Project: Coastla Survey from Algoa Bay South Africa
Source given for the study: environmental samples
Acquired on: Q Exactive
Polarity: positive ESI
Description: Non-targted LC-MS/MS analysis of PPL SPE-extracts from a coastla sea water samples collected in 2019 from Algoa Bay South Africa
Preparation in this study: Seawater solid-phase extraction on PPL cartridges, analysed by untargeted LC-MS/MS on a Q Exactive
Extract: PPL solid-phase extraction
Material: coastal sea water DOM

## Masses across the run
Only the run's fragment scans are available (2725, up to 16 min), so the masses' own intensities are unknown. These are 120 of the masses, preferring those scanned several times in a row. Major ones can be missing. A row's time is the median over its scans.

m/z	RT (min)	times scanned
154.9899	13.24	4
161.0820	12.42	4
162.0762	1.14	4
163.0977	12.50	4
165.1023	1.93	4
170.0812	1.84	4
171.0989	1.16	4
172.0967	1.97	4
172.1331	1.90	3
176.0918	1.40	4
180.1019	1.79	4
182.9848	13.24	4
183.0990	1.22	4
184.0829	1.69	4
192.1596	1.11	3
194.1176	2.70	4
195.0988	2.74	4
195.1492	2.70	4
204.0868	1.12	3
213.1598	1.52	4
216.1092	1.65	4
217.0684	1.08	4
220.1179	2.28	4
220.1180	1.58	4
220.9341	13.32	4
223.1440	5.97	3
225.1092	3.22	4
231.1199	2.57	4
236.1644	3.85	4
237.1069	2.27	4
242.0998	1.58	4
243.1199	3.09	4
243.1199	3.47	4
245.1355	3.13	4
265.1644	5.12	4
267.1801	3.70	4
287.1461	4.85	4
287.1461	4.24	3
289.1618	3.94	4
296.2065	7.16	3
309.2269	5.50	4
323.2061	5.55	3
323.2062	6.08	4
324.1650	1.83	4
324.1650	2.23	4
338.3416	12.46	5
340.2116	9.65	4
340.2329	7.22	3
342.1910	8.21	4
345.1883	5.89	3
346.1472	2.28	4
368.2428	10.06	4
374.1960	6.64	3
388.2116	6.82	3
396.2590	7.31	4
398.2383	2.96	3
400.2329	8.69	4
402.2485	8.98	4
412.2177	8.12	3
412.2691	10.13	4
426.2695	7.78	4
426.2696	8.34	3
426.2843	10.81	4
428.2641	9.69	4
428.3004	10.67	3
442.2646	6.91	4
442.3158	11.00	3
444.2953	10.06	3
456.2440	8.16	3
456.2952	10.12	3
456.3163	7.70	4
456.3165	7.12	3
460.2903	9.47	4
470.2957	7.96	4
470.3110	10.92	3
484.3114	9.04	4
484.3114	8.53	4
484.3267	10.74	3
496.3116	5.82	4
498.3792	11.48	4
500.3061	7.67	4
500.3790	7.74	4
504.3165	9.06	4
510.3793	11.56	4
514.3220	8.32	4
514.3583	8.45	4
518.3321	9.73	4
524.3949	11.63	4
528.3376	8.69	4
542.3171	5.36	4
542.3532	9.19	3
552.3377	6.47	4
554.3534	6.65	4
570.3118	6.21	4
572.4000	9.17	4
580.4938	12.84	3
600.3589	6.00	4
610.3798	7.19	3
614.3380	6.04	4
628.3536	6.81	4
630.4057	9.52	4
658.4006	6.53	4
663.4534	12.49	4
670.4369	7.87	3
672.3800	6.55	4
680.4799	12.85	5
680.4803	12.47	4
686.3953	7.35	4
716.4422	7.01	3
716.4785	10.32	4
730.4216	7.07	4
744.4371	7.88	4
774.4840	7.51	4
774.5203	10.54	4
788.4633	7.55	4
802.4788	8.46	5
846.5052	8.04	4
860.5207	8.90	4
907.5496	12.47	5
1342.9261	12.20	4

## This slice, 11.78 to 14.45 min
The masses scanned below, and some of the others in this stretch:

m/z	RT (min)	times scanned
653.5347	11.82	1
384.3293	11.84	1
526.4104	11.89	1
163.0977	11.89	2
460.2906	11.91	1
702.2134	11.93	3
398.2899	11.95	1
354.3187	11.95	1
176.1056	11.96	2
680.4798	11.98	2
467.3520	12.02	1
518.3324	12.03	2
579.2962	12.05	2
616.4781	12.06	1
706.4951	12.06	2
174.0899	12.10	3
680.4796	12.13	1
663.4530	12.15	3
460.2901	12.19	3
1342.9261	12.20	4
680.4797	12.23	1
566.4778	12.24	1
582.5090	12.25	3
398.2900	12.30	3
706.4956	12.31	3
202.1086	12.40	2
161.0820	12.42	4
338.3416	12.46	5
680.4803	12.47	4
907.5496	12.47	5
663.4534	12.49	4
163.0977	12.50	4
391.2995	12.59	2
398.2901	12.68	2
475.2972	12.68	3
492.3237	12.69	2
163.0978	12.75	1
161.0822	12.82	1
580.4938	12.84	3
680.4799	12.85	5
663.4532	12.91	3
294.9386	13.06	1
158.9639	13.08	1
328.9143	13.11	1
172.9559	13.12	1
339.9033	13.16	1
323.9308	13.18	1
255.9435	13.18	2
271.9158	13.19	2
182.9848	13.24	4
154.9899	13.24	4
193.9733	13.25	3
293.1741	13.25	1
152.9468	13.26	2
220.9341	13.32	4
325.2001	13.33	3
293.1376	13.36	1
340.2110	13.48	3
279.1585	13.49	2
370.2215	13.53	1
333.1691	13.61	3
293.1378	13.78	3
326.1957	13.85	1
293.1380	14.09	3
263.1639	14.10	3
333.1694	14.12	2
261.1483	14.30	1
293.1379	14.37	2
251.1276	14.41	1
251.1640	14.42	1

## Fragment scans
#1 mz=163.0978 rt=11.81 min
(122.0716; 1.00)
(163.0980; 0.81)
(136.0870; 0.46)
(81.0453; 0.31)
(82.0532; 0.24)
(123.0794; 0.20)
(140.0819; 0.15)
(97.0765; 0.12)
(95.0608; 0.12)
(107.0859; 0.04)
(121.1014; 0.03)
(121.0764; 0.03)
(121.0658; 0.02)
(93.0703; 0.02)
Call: Ion formula C8H11N4+; adduct and structure open. Estimated probability 1.00.
Assigned peaks:
- 163.0980 precursor
- 136.0870 C7H10N3+ loss of HCN
- 123.0794 C6H9N3+•
- 122.0716 C6H8N3+ loss of C2H3N
- 97.0765 C5H9N2+ loss of C3H2N2
- 95.0608 C5H7N2+ loss of C3H4N2
- 81.0453 C4H5N2+ loss of C4H6N2

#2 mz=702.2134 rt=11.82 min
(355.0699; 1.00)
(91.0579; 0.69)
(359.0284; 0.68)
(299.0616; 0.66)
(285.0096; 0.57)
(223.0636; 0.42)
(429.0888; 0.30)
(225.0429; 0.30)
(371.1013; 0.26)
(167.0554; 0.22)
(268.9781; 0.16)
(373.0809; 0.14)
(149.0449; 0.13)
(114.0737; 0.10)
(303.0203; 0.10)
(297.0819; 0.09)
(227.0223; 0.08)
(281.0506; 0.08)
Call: Likely siloxane background ion. Estimated probability 0.95.

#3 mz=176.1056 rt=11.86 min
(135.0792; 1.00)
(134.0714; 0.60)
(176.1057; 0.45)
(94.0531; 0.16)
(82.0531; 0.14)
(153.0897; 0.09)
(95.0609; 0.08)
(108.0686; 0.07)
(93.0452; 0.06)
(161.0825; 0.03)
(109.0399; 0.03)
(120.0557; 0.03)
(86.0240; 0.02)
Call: Low-mass fragments fit 134.0714 C7H8N3+.

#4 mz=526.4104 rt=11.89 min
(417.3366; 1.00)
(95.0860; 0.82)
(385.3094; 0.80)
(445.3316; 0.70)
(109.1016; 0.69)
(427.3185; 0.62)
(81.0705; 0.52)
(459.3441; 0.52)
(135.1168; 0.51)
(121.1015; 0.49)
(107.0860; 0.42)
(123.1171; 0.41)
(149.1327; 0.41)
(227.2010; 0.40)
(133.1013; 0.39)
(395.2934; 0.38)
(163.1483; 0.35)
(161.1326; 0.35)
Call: Formula candidates: C30H56NO6+ 0.57. If C30H56NO6+: assigned ions: 445.3316 C28H45O4+, 417.3366 C27H45O3+, 227.2010 C14H27O2+, 163.1483 C12H19+, 161.1326 C12H17+, 149.1327 C11H17+, 135.1168 C10H15+, 133.1013 C10H13+, 123.1171 C9H15+, 121.1015 C9H13+, 109.1016 C8H13+, 107.0860 C8H11+, 95.0860 C7H11+, 81.0705 C6H9+.

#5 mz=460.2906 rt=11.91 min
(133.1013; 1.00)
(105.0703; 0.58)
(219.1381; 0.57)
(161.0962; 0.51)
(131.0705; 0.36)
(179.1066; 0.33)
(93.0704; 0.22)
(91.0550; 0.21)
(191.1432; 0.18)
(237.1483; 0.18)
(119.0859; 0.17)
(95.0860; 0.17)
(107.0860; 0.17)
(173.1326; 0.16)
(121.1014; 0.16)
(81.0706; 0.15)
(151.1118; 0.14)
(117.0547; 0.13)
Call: C23H42NO8+; most likely C23H38O8 as [M+NH4]+. No structure assigned. Estimated probability 0.90.
Assigned peaks:
- 237.1483 C14H21O3+
- 219.1381 C14H19O2+
- 191.1432 C13H19O+
- 179.1066 C11H15O2+
- 173.1326 C13H17+
- 161.0962 C11H13O+
- 151.1118 C10H15O+
- 133.1013 C10H13+
- 131.0705 C6H11O3+
- 121.1014 C9H13+
- 119.0859 C9H11+
- 117.0547 C5H9O3+
- 107.0860 C8H11+
- 105.0703 C8H9+
- 95.0860 C7H11+
- 93.0704 C7H9+
- 91.0550 C7H7+
- 81.0706 C6H9+

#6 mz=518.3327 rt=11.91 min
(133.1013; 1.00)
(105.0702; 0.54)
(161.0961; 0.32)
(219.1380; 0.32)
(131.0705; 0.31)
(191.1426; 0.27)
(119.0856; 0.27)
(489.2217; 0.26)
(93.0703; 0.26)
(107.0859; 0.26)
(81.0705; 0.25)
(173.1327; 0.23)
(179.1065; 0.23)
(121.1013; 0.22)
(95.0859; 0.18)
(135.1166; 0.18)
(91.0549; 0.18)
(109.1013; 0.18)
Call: C26H48NO9+; most likely C26H44O9 as [M+NH4]+. No structure assigned. Estimated probability 0.85.
Assigned peaks:
- 219.1380 C14H19O2+
- 191.1426 C13H19O+
- 179.1065 C11H15O2+
- 173.1327 C13H17+
- 161.0961 C11H13O+
- 135.1166 C10H15+
- 133.1013 C10H13+
- 131.0705 C6H11O3+
- 121.1013 C9H13+
- 119.0856 C9H11+
- 109.1013 C8H13+
- 107.0859 C8H11+
- 105.0702 C8H9+
- 95.0859 C7H11+
- 93.0703 C7H9+
- 91.0549 C7H7+
- 81.0705 C6H9+

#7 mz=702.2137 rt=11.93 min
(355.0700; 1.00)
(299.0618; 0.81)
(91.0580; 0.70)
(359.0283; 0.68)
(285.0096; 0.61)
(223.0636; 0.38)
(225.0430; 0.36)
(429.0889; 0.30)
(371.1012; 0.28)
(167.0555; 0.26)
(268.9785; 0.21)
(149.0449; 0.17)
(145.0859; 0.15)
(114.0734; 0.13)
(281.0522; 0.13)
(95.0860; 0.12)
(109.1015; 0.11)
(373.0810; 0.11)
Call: Low-mass fragments fit 149.0449 C5H9O5+, 145.0859 C7H13O3+, 109.1015 C8H13+, 95.0860 C7H11+.

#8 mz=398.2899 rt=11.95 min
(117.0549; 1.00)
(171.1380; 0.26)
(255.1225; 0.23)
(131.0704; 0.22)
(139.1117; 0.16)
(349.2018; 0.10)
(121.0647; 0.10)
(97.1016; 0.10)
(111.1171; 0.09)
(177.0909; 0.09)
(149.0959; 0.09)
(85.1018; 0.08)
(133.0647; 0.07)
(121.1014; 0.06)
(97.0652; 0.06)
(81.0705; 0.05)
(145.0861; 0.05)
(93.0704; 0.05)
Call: C22H40NO5+; most likely C22H36O5 as [M+NH4]+. No structure assigned. Estimated probability 0.95.
Assigned peaks:
- 255.1225 C13H19O5+
- 177.0909 C11H13O2+
- 171.1380 C10H19O2+
- 149.0959 C10H13O+
- 145.0861 C7H13O3+
- 139.1117 C9H15O+
- 133.0647 C9H9O+
- 131.0704 C6H11O3+
- 121.1014 C9H13+
- 121.0647 C8H9O+
- 117.0549 C5H9O3+
- 111.1171 C8H15+
- 97.1016 C7H13+
- 97.0652 C6H9O+
- 93.0704 C7H9+
- 85.1018 C6H13+
- 81.0705 C6H9+

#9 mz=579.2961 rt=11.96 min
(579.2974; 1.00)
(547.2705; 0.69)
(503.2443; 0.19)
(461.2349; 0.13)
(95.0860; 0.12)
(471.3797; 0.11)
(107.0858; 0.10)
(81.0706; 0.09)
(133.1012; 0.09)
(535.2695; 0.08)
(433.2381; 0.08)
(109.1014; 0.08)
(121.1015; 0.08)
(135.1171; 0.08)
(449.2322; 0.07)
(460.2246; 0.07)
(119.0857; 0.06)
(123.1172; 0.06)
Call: Tentative composition C35H39N4O4+. Estimated probability 0.56.
Assigned peaks:
- 579.2974 precursor
- 547.2705 C34H35N4O3+ loss of CH4O
- 535.2695 C33H35N4O3+ loss of C2H4O
- 503.2443 C32H31N4O2+ loss of C3H8O2
- 460.2246 C27H30N3O4+
- 449.2322 C26H31N3O4+•
- 135.1171 C10H15+
- 133.1012 C10H13+
- 123.1172 C9H15+
- 121.1015 C9H13+
- 119.0857 C9H11+
- 109.1014 C8H13+
- 107.0858 C8H11+
- 95.0860 C7H11+
- 81.0706 C6H9+

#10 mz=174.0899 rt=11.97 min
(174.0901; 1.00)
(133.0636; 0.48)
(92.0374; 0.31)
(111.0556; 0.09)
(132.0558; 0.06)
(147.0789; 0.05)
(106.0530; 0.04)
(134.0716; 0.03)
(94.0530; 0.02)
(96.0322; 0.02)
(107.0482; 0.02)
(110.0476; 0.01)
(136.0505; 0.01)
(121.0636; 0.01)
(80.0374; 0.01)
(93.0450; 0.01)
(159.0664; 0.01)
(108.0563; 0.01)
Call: Neutral losses: HCN to 147.0789. Low-mass fragments fit 134.0716 C7H8N3+, 132.0558 C7H6N3+.

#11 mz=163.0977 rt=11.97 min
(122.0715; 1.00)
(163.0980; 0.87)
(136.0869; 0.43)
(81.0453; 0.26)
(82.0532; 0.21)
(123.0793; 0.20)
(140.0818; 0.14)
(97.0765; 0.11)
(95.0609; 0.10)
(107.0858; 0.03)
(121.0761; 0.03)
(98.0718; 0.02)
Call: Ion formula C8H11N4+; adduct and structure open. Estimated probability 1.00.
Assigned peaks:
- 163.0980 precursor
- 136.0869 C7H10N3+ loss of HCN
- 123.0793 C6H9N3+•
- 122.0715 C6H8N3+ loss of C2H3N
- 97.0765 C5H9N2+ loss of C3H2N2
- 95.0609 C5H7N2+ loss of C3H4N2
- 81.0453 C4H5N2+ loss of C4H6N2

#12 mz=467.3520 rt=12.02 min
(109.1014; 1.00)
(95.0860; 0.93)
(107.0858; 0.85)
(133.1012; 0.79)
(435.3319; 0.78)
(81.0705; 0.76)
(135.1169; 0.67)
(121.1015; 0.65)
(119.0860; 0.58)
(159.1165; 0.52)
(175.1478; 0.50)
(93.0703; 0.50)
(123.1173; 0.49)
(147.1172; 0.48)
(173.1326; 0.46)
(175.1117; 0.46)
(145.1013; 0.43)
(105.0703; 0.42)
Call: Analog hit: enoxolone | CC1(C(=O)O)CCC2(C)CCC3(C)C(=CC(=O)C4C5(C)CCC(O)C(C)(C)C5CCC43C)C2C1 | [M+H-H2O]+ | delta +14.0157 | +CH2. Ion formula C31H47O3+. Suggests one more CH2 (methylated form or homolog). Treat the relationship as a lead only.
Assigned peaks:
- 175.1478 C13H19+
- 175.1117 C12H15O+
- 173.1326 C13H17+
- 159.1165 C12H15+
- 147.1172 C11H15+
- 145.1013 C11H13+
- 135.1169 C10H15+
- 133.1012 C10H13+
- 123.1173 C9H15+
- 121.1015 C9H13+
- 119.0860 C9H11+
- 109.1014 C8H13+
- 107.0858 C8H11+
- 105.0703 C8H9+
- 95.0860 C7H11+
- 93.0703 C7H9+
- 81.0705 C6H9+

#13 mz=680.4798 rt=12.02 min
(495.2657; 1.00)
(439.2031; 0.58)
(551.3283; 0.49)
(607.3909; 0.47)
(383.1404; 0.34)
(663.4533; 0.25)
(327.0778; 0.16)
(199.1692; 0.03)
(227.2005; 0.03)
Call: [M+NH4]+ of C42H63O4P, probably Tris(2,4-di-tert-butylphenyl)phosphate, CC(C)(C)c1ccc(OP(=O)(Oc2ccc(C(C)(C)C)cc2C(C)(C)C)Oc2ccc(C(C)(C)C)cc2C(C)(C)C)c(C(C)(C)C)c1. Estimated probability 0.84. Class: Organic phosphoric acids and derivatives.
Assigned peaks:
- 663.4533 C42H64O4P+ loss of NH3
- 607.3909 C38H56O4P+ loss of C4H11N
- 551.3283 C34H48O4P+
- 495.2657 C30H40O4P+
- 439.2031 C26H32O4P+
- 383.1404 C22H24O4P+
- 327.0778 C18H16O4P+
Possible structures for C42H63O4P [M+NH4]+ (probability):
- Tris(2,4-di-tert-butylphenyl)phosphate, CC(C)(C)c1ccc(OP(=O)(Oc2ccc(C(C)(C)C)cc2C(C)(C)C)Oc2ccc(C(C)(C)C)cc2C(C)(C)C)c(C(C)(C)C)c1, p=0.84
- none of these, p=0.16

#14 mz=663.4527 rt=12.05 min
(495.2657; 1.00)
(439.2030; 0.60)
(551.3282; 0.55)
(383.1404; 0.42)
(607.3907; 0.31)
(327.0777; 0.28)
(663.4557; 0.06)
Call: Tris(2,4-di-tert-butylphenyl)phosphate, C42H63O4P, [M+H]+, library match (level 2). SMILES CC(C)(C)c1ccc(OP(=O)(Oc2ccc(C(C)(C)C)cc2C(C)(C)C)Oc2ccc(C(C)(C)C)cc2C(C)(C)C)c(C(C)(C)C)c1.
Assigned peaks:
- 663.4557 precursor
- 607.3907 C38H56O4P+ loss of C4H8
- 551.3282 C34H48O4P+
- 495.2657 C30H40O4P+
- 439.2030 C26H32O4P+
- 383.1404 C22H24O4P+

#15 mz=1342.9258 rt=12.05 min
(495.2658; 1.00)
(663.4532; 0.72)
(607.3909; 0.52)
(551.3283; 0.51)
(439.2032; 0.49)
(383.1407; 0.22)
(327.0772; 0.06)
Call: Appears at about the same time as scan 14, and the two masses fit one molecule, C42H63O4P, as [M+H]+ there and [2M+NH4]+ here. The ion is then C84H130NO8P2+.

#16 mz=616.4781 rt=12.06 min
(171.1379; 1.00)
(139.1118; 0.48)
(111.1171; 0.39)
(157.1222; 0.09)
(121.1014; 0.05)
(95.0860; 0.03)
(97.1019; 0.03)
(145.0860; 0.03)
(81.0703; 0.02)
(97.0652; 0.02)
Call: Level 4: C34H66NO8+.
Assigned peaks:
- 171.1379 C10H19O2+
- 157.1222 C9H17O2+
- 139.1118 C9H15O+
- 121.1014 C9H13+
- 111.1171 C8H15+

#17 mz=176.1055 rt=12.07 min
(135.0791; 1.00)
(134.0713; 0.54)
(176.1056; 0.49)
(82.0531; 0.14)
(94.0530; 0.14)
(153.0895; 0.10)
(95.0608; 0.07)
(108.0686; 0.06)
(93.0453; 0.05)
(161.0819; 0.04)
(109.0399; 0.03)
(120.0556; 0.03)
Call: Low-mass fragments fit 134.0713 C7H8N3+.

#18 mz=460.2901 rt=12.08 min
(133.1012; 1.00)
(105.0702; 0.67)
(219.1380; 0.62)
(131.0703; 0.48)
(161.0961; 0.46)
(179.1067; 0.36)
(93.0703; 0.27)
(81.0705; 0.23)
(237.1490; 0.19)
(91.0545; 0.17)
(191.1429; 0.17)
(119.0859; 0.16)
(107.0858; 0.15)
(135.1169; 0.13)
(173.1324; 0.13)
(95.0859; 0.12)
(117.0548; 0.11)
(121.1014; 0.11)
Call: C23H42NO8+; most likely C23H38O8 as [M+NH4]+. No structure assigned. Estimated probability 0.90.
Assigned peaks:
- 237.1490 C14H21O3+
- 219.1380 C14H19O2+
- 191.1429 C13H19O+
- 179.1067 C11H15O2+
- 173.1324 C13H17+
- 161.0961 C11H13O+
- 135.1169 C10H15+
- 133.1012 C10H13+
- 131.0703 C6H11O3+
- 121.1014 C9H13+
- 119.0859 C9H11+
- 117.0548 C5H9O3+
- 107.0858 C8H11+
- 105.0702 C8H9+
- 95.0859 C7H11+
- 93.0703 C7H9+
- 91.0545 C7H7+
- 81.0705 C6H9+

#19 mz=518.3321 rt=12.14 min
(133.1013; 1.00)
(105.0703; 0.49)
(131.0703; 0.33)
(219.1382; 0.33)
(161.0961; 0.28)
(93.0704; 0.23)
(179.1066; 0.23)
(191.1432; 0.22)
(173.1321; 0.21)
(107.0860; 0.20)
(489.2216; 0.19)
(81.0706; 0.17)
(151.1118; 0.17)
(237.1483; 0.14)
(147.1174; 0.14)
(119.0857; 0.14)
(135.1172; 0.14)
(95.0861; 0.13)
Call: C26H48NO9+; most likely C26H44O9 as [M+NH4]+. No structure assigned. Estimated probability 0.87.
Assigned peaks:
- 237.1483 C14H21O3+
- 219.1382 C14H19O2+
- 191.1432 C13H19O+
- 179.1066 C11H15O2+
- 173.1321 C13H17+
- 161.0961 C11H13O+
- 151.1118 C10H15O+
- 147.1174 C11H15+
- 135.1172 C10H15+
- 133.1013 C10H13+
- 131.0703 C6H11O3+
- 119.0857 C9H11+
- 107.0860 C8H11+
- 105.0703 C8H9+
- 95.0861 C7H11+
- 93.0704 C7H9+
- 81.0706 C6H9+

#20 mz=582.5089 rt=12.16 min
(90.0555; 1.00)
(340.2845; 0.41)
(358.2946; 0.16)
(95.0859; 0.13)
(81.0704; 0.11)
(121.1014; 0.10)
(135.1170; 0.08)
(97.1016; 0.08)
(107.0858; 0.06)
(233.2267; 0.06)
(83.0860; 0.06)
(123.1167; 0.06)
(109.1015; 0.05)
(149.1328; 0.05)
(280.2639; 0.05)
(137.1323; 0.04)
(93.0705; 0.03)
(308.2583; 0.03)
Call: C35H68NO5+; most likely C35H67NO5 as [M+H]+. No structure assigned. Estimated probability 0.98. Class: Carboxylic acids and derivatives.
Assigned peaks:
- 358.2946 C20H40NO4+
- 340.2845 C20H38NO3+
- 280.2639 C18H34NO+
- 233.2267 C17H29+
- 149.1328 C11H17+
- 137.1323 C10H17+
- 135.1170 C10H15+
- 123.1167 C9H15+
- 121.1014 C9H13+
- 109.1015 C8H13+
- 107.0858 C8H11+
- 97.1016 C7H13+
- 95.0859 C7H11+
- 90.0555 C3H8NO2+
- 83.0860 C6H11+
- 81.0704 C6H9+
Possible structures for C35H67NO5 [M+H]+ (probability):
- COC(=O)CNC(=O)CC(CCCCCCCCCCCC(C)C)OC(=O)CCCCCCCCCCCC(C)C (in silico), p=0.20
- none of these, p=0.80

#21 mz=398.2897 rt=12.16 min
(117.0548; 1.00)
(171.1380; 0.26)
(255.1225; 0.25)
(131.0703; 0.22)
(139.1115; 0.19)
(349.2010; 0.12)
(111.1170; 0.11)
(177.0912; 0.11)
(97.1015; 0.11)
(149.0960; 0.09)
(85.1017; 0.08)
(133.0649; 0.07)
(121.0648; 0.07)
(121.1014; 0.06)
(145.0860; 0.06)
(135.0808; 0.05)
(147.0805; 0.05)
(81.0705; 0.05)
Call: C22H40NO5+; most likely C22H36O5 as [M+NH4]+. No structure assigned. Estimated probability 0.94.
Assigned peaks:
- 255.1225 C13H19O5+
- 177.0912 C11H13O2+
- 171.1380 C10H19O2+
- 149.0960 C10H13O+
- 147.0805 C10H11O+
- 145.0860 C7H13O3+
- 139.1115 C9H15O+
- 135.0808 C9H11O+
- 133.0649 C9H9O+
- 131.0703 C6H11O3+
- 121.1014 C9H13+
- 121.0648 C8H9O+
- 117.0548 C5H9O3+
- 111.1170 C8H15+
- 97.1015 C7H13+
- 85.1017 C6H13+
- 81.0705 C6H9+

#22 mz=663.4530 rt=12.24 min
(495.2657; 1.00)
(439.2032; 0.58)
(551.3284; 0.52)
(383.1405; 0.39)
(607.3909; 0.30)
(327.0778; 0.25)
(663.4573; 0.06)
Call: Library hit: Tris(2,4-di-tert-butylphenyl)phosphate; C42H63O4P; [M+H]+; CC(C)(C)c1ccc(OP(=O)(Oc2ccc(C(C)(C)C)cc2C(C)(C)C)Oc2ccc(C(C)(C)C)cc2C(C)(C)C)c(C(C)(C)C)c1. Compound class: Organic phosphoric acids and derivatives.
Assigned peaks:
- 663.4573 precursor
- 607.3909 C38H56O4P+ loss of C4H8
- 551.3284 C34H48O4P+
- 495.2657 C30H40O4P+
- 439.2032 C26H32O4P+
- 383.1405 C22H24O4P+

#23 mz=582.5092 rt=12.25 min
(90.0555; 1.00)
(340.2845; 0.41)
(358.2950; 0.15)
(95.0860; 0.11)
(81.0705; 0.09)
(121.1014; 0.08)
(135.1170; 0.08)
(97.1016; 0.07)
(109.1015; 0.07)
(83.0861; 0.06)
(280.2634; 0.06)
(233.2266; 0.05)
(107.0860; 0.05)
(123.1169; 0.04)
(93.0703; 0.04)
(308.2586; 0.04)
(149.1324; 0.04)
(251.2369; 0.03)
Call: C35H68NO5+; most likely C35H67NO5 as [M+H]+. No structure assigned. Estimated probability 0.98. Class: Carboxylic acids and derivatives.
Assigned peaks:
- 358.2950 C20H40NO4+
- 340.2845 C20H38NO3+
- 280.2634 C18H34NO+
- 233.2266 C17H29+
- 135.1170 C10H15+
- 123.1169 C9H15+
- 121.1014 C9H13+
- 109.1015 C8H13+
- 107.0860 C8H11+
- 97.1016 C7H13+
- 95.0860 C7H11+
- 93.0703 C7H9+
- 90.0555 C3H8NO2+
- 83.0861 C6H11+
- 81.0705 C6H9+
Possible structures for C35H67NO5 [M+H]+ (probability):
- COC(=O)CNC(=O)CC(CCCCCCCCCCCC(C)C)OC(=O)CCCCCCCCCCCC(C)C (in silico), p=0.20
- none of these, p=0.80

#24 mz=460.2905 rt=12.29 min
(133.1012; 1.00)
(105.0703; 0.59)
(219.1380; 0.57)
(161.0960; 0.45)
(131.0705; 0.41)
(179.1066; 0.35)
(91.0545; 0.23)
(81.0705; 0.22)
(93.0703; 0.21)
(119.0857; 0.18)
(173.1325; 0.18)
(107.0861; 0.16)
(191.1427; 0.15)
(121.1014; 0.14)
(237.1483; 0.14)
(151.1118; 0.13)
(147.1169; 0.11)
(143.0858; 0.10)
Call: C23H42NO8+; most likely C23H38O8 as [M+NH4]+. No structure assigned. Estimated probability 0.90.
Assigned peaks:
- 237.1483 C14H21O3+
- 219.1380 C14H19O2+
- 191.1427 C13H19O+
- 179.1066 C11H15O2+
- 173.1325 C13H17+
- 161.0960 C11H13O+
- 151.1118 C10H15O+
- 147.1169 C11H15+
- 143.0858 C11H11+
- 133.1012 C10H13+
- 131.0705 C6H11O3+
- 121.1014 C9H13+
- 119.0857 C9H11+
- 107.0861 C8H11+
- 105.0703 C8H9+
- 93.0703 C7H9+
- 91.0545 C7H7+
- 81.0705 C6H9+

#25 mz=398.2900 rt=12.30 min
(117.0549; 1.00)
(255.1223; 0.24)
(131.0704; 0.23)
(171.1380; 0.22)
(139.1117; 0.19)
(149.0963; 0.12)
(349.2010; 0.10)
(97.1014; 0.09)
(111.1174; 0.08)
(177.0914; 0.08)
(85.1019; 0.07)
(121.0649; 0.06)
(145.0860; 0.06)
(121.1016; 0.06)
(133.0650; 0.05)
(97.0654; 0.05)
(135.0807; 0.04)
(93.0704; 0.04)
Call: C22H40NO5+; most likely C22H36O5 as [M+NH4]+. No structure assigned. Estimated probability 0.95.
Assigned peaks:
- 255.1223 C13H19O5+
- 177.0914 C11H13O2+
- 171.1380 C10H19O2+
- 149.0963 C10H13O+
- 145.0860 C7H13O3+
- 139.1117 C9H15O+
- 133.0650 C9H9O+
- 131.0704 C6H11O3+
- 121.1016 C9H13+
- 121.0649 C8H9O+
- 117.0549 C5H9O3+
- 111.1174 C8H15+
- 97.1014 C7H13+
- 97.0654 C6H9O+
- 85.1019 C6H13+

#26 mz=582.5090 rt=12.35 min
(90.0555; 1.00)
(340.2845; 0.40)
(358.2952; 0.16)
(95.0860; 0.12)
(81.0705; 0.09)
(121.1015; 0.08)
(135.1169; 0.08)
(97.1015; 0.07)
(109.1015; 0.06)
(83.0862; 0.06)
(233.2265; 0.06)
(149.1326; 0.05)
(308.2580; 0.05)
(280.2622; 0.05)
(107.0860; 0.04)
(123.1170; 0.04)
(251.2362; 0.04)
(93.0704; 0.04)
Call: C35H68NO5+; most likely C35H67NO5 as [M+H]+. No structure assigned. Estimated probability 0.98.
Assigned peaks:
- 358.2952 C20H40NO4+
- 340.2845 C20H38NO3+
- 308.2580 C19H34NO2+
- 251.2362 C17H31O+
- 233.2265 C17H29+
- 149.1326 C11H17+
- 135.1169 C10H15+
- 123.1170 C9H15+
- 121.1015 C9H13+
- 109.1015 C8H13+
- 107.0860 C8H11+
- 97.1015 C7H13+
- 95.0860 C7H11+
- 90.0555 C3H8NO2+
- 83.0862 C6H11+
- 81.0705 C6H9+
Possible structures for C35H67NO5 [M+H]+ (probability):
- COC(=O)CNC(=O)CC(CCCCCCCCCCCC(C)C)OC(=O)CCCCCCCCCCCC(C)C (in silico), p=0.20
- none of these, p=0.80

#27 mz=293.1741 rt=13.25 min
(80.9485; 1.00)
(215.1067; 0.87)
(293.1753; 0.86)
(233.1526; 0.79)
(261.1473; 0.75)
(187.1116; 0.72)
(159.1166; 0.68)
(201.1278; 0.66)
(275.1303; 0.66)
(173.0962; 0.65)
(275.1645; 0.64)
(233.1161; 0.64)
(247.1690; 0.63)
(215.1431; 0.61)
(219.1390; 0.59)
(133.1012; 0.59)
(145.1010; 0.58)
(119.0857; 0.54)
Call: Ion formula C17H25O4+; adduct and structure open. Estimated probability 1.00.
Assigned peaks:
- 293.1753 precursor
- 275.1645 C17H23O3+ loss of H2O
- 247.1690 C16H23O2+ loss of CH2O2
- 219.1390 C14H19O2+ loss of C3H6O2
- 215.1431 C15H19O+ loss of C2H6O3
- 215.1067 C14H15O2+
- 201.1278 C14H17O+ loss of C3H8O3
- 187.1116 C13H15O+
- 173.0962 C12H13O+
- 159.1166 C12H15+
- 145.1010 C11H13+
- 133.1012 C10H13+
- 119.0857 C9H11+

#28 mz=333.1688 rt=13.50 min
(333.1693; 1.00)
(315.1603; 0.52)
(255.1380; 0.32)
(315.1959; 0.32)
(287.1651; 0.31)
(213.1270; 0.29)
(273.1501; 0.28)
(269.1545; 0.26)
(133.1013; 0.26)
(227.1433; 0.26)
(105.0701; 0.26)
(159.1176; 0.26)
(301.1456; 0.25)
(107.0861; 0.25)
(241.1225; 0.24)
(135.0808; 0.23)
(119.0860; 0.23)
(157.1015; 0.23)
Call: Ion formula C19H25O5+; adduct and structure open. Estimated probability 1.00.
Assigned peaks:
- 333.1693 precursor
- 287.1651 C18H23O3+ loss of CH2O2
- 269.1545 C18H21O2+ loss of CH2O2 + H2O
- 255.1380 C17H19O2+ loss of C2H6O3
- 241.1225 C16H17O2+ loss of C3H8O3
- 227.1433 C16H19O+
- 213.1270 C15H17O+
- 159.1176 C12H15+
- 157.1015 C12H13+
- 135.0808 C9H11O+
- 133.1013 C10H13+
- 119.0860 C9H11+
- 107.0861 C8H11+
- 105.0701 C8H9+

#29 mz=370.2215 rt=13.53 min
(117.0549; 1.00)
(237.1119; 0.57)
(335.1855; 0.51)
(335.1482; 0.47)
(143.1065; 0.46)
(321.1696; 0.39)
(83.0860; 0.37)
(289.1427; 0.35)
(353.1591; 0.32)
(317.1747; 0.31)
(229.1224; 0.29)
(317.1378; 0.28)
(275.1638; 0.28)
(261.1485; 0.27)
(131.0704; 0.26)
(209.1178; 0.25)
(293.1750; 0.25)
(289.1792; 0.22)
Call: Neutral losses: H2O + NH3 to 335.1855. Formula candidates: C19H32NO6+ 0.61. The first would be C19H28O6 as [M+NH4]+. If C19H32NO6+: assigned product ions: 335.1855 C19H27O5+, 321.1696 C18H25O5+, 317.1747 C19H25O4+, 293.1750 C17H25O4+, 289.1792 C18H25O3+, 289.1427 C17H21O4+, 275.1638 C17H23O3+, 261.1485 C16H21O3+, 237.1119 C13H17O4+, 209.1178 C12H17O3+, 143.1065 C8H15O2+, 131.0704 C6H11O3+, 117.0549 C5H9O3+, 83.0860 C6H11+.

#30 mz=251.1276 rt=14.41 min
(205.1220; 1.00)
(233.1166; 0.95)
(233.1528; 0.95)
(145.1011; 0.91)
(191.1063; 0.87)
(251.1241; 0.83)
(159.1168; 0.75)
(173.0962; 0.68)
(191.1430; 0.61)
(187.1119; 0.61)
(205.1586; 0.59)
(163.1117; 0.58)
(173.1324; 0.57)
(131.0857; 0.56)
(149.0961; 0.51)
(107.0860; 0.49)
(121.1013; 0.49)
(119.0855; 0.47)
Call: Neutral losses: H2O to 233.1166, CH2O2 to 205.1220, C2H4O2 to 191.1063, CH2O2 + H2O to 187.1119. Low-mass fragments fit 173.1324 C13H17+, 163.1117 C11H15O+, 159.1168 C12H15+, 149.0961 C10H13O+, 145.1011 C11H13+, 131.0857 C10H11+, 121.1013 C9H13+, 119.0855 C9H11+, 107.0860 C8H11+.

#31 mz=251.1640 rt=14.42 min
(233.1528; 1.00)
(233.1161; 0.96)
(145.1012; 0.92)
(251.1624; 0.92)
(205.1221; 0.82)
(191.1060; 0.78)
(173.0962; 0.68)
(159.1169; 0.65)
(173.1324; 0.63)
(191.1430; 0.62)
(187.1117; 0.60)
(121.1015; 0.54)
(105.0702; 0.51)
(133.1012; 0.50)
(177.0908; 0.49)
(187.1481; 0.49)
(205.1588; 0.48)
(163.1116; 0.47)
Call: Neutral losses: H2O to 233.1528, C2H6O to 205.1221, C2H4O2 to 191.1430, CH2O2 + H2O to 187.1481. Low-mass fragments fit 173.1324 C13H17+, 163.1116 C11H15O+, 159.1169 C12H15+, 145.1012 C11H13+, 133.1012 C10H13+, 121.1015 C9H13+, 105.0702 C8H9+.

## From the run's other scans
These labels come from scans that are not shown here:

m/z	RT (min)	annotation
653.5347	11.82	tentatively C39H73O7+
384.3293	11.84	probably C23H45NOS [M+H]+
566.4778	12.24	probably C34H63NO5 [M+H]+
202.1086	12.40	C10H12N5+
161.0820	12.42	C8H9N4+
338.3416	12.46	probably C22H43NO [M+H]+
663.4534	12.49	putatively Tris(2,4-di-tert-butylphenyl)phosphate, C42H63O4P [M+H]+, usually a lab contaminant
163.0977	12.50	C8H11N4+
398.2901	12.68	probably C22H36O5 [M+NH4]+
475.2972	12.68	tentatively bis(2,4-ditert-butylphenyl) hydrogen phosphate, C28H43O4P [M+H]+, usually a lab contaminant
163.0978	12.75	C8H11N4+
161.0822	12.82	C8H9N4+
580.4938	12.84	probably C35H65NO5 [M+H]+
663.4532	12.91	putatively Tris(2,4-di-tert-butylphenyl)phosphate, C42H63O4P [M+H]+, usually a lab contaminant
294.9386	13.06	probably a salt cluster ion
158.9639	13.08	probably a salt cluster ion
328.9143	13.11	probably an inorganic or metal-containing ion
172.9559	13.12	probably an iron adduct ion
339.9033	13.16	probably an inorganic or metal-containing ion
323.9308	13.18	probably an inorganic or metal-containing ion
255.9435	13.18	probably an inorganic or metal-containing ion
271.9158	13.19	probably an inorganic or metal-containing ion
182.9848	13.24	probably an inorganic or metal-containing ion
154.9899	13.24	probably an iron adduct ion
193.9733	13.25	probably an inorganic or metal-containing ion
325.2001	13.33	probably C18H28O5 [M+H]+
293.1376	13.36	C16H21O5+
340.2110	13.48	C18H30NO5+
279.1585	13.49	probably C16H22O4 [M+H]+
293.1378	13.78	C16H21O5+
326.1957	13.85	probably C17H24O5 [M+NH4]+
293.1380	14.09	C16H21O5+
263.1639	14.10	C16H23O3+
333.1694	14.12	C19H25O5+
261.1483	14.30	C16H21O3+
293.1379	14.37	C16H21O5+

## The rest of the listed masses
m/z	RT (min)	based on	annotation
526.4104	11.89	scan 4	unlabelled
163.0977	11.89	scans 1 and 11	C8H11N4+
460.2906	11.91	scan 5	probably C23H38O8 [M+NH4]+
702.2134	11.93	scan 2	probably a siloxane background ion
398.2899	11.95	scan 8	probably C22H36O5 [M+NH4]+
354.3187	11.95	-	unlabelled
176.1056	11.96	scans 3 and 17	unlabelled
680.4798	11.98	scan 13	likely Tris(2,4-di-tert-butylphenyl)phosphate, C42H63O4P [M+NH4]+, usually a lab contaminant
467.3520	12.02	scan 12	C31H47O3+
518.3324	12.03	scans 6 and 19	probably C26H44O9 [M+NH4]+
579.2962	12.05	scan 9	tentatively C35H39N4O4+
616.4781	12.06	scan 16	C34H66NO8+
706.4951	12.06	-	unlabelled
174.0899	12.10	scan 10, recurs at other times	unlabelled (perhaps background, or a peak's tail)
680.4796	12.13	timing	probably [M+NH4]+ of the molecule that gives 663.4530 (putatively Tris(2,4-di-tert-butylphenyl)phosphate), usually a lab contaminant
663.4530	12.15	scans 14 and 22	putatively Tris(2,4-di-tert-butylphenyl)phosphate, C42H63O4P [M+H]+, usually a lab contaminant
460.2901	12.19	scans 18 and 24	probably C23H38O8 [M+NH4]+
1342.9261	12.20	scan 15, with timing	probably [2M+NH4]+ of the molecule that gives 663.4530 (putatively Tris(2,4-di-tert-butylphenyl)phosphate), usually a lab contaminant
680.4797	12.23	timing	probably [M+NH4]+ of the molecule that gives 663.4530 (putatively Tris(2,4-di-tert-butylphenyl)phosphate), usually a lab contaminant
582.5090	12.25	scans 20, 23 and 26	probably C35H67NO5 [M+H]+
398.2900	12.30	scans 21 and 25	probably C22H36O5 [M+NH4]+
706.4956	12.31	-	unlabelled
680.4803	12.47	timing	probably [M+NH4]+ of the molecule that gives 663.4534 (putatively Tris(2,4-di-tert-butylphenyl)phosphate), usually a lab contaminant
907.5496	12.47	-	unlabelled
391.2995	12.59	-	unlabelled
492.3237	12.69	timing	probably [M+NH4]+ of the molecule that gives 475.2972 (C28H43O4P), usually a lab contaminant
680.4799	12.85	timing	probably [M+NH4]+ of the molecule that gives 663.4532 (putatively Tris(2,4-di-tert-butylphenyl)phosphate), usually a lab contaminant
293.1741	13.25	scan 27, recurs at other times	C17H25O4+ (perhaps background, or a peak's tail)
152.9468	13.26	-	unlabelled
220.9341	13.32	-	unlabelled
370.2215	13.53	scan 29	unlabelled
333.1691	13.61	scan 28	C19H25O5+
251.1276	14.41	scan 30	unlabelled
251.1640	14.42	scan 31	unlabelled

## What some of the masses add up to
- At 12.15 min, 4 masses probably come from one molecule, putatively Tris(2,4-di-tert-butylphenyl)phosphate (C42H63O4P), usually a lab contaminant: 663.4530 [M+H]+, 680.4796 [M+NH4]+, 680.4797 [M+NH4]+ and 1342.9261 [2M+NH4]+.
- At 12.49 min, 2 masses probably come from one molecule, putatively Tris(2,4-di-tert-butylphenyl)phosphate (C42H63O4P), usually a lab contaminant: 663.4534 [M+H]+ and 680.4803 [M+NH4]+.
- At 12.68 min, 2 masses probably come from one molecule, tentatively bis(2,4-ditert-butylphenyl) hydrogen phosphate (C28H43O4P), usually a lab contaminant: 475.2972 [M+H]+ and 492.3237 [M+NH4]+.
- At 12.91 min, 2 masses probably come from one molecule, putatively Tris(2,4-di-tert-butylphenyl)phosphate (C42H63O4P), usually a lab contaminant: 663.4532 [M+H]+ and 680.4799 [M+NH4]+.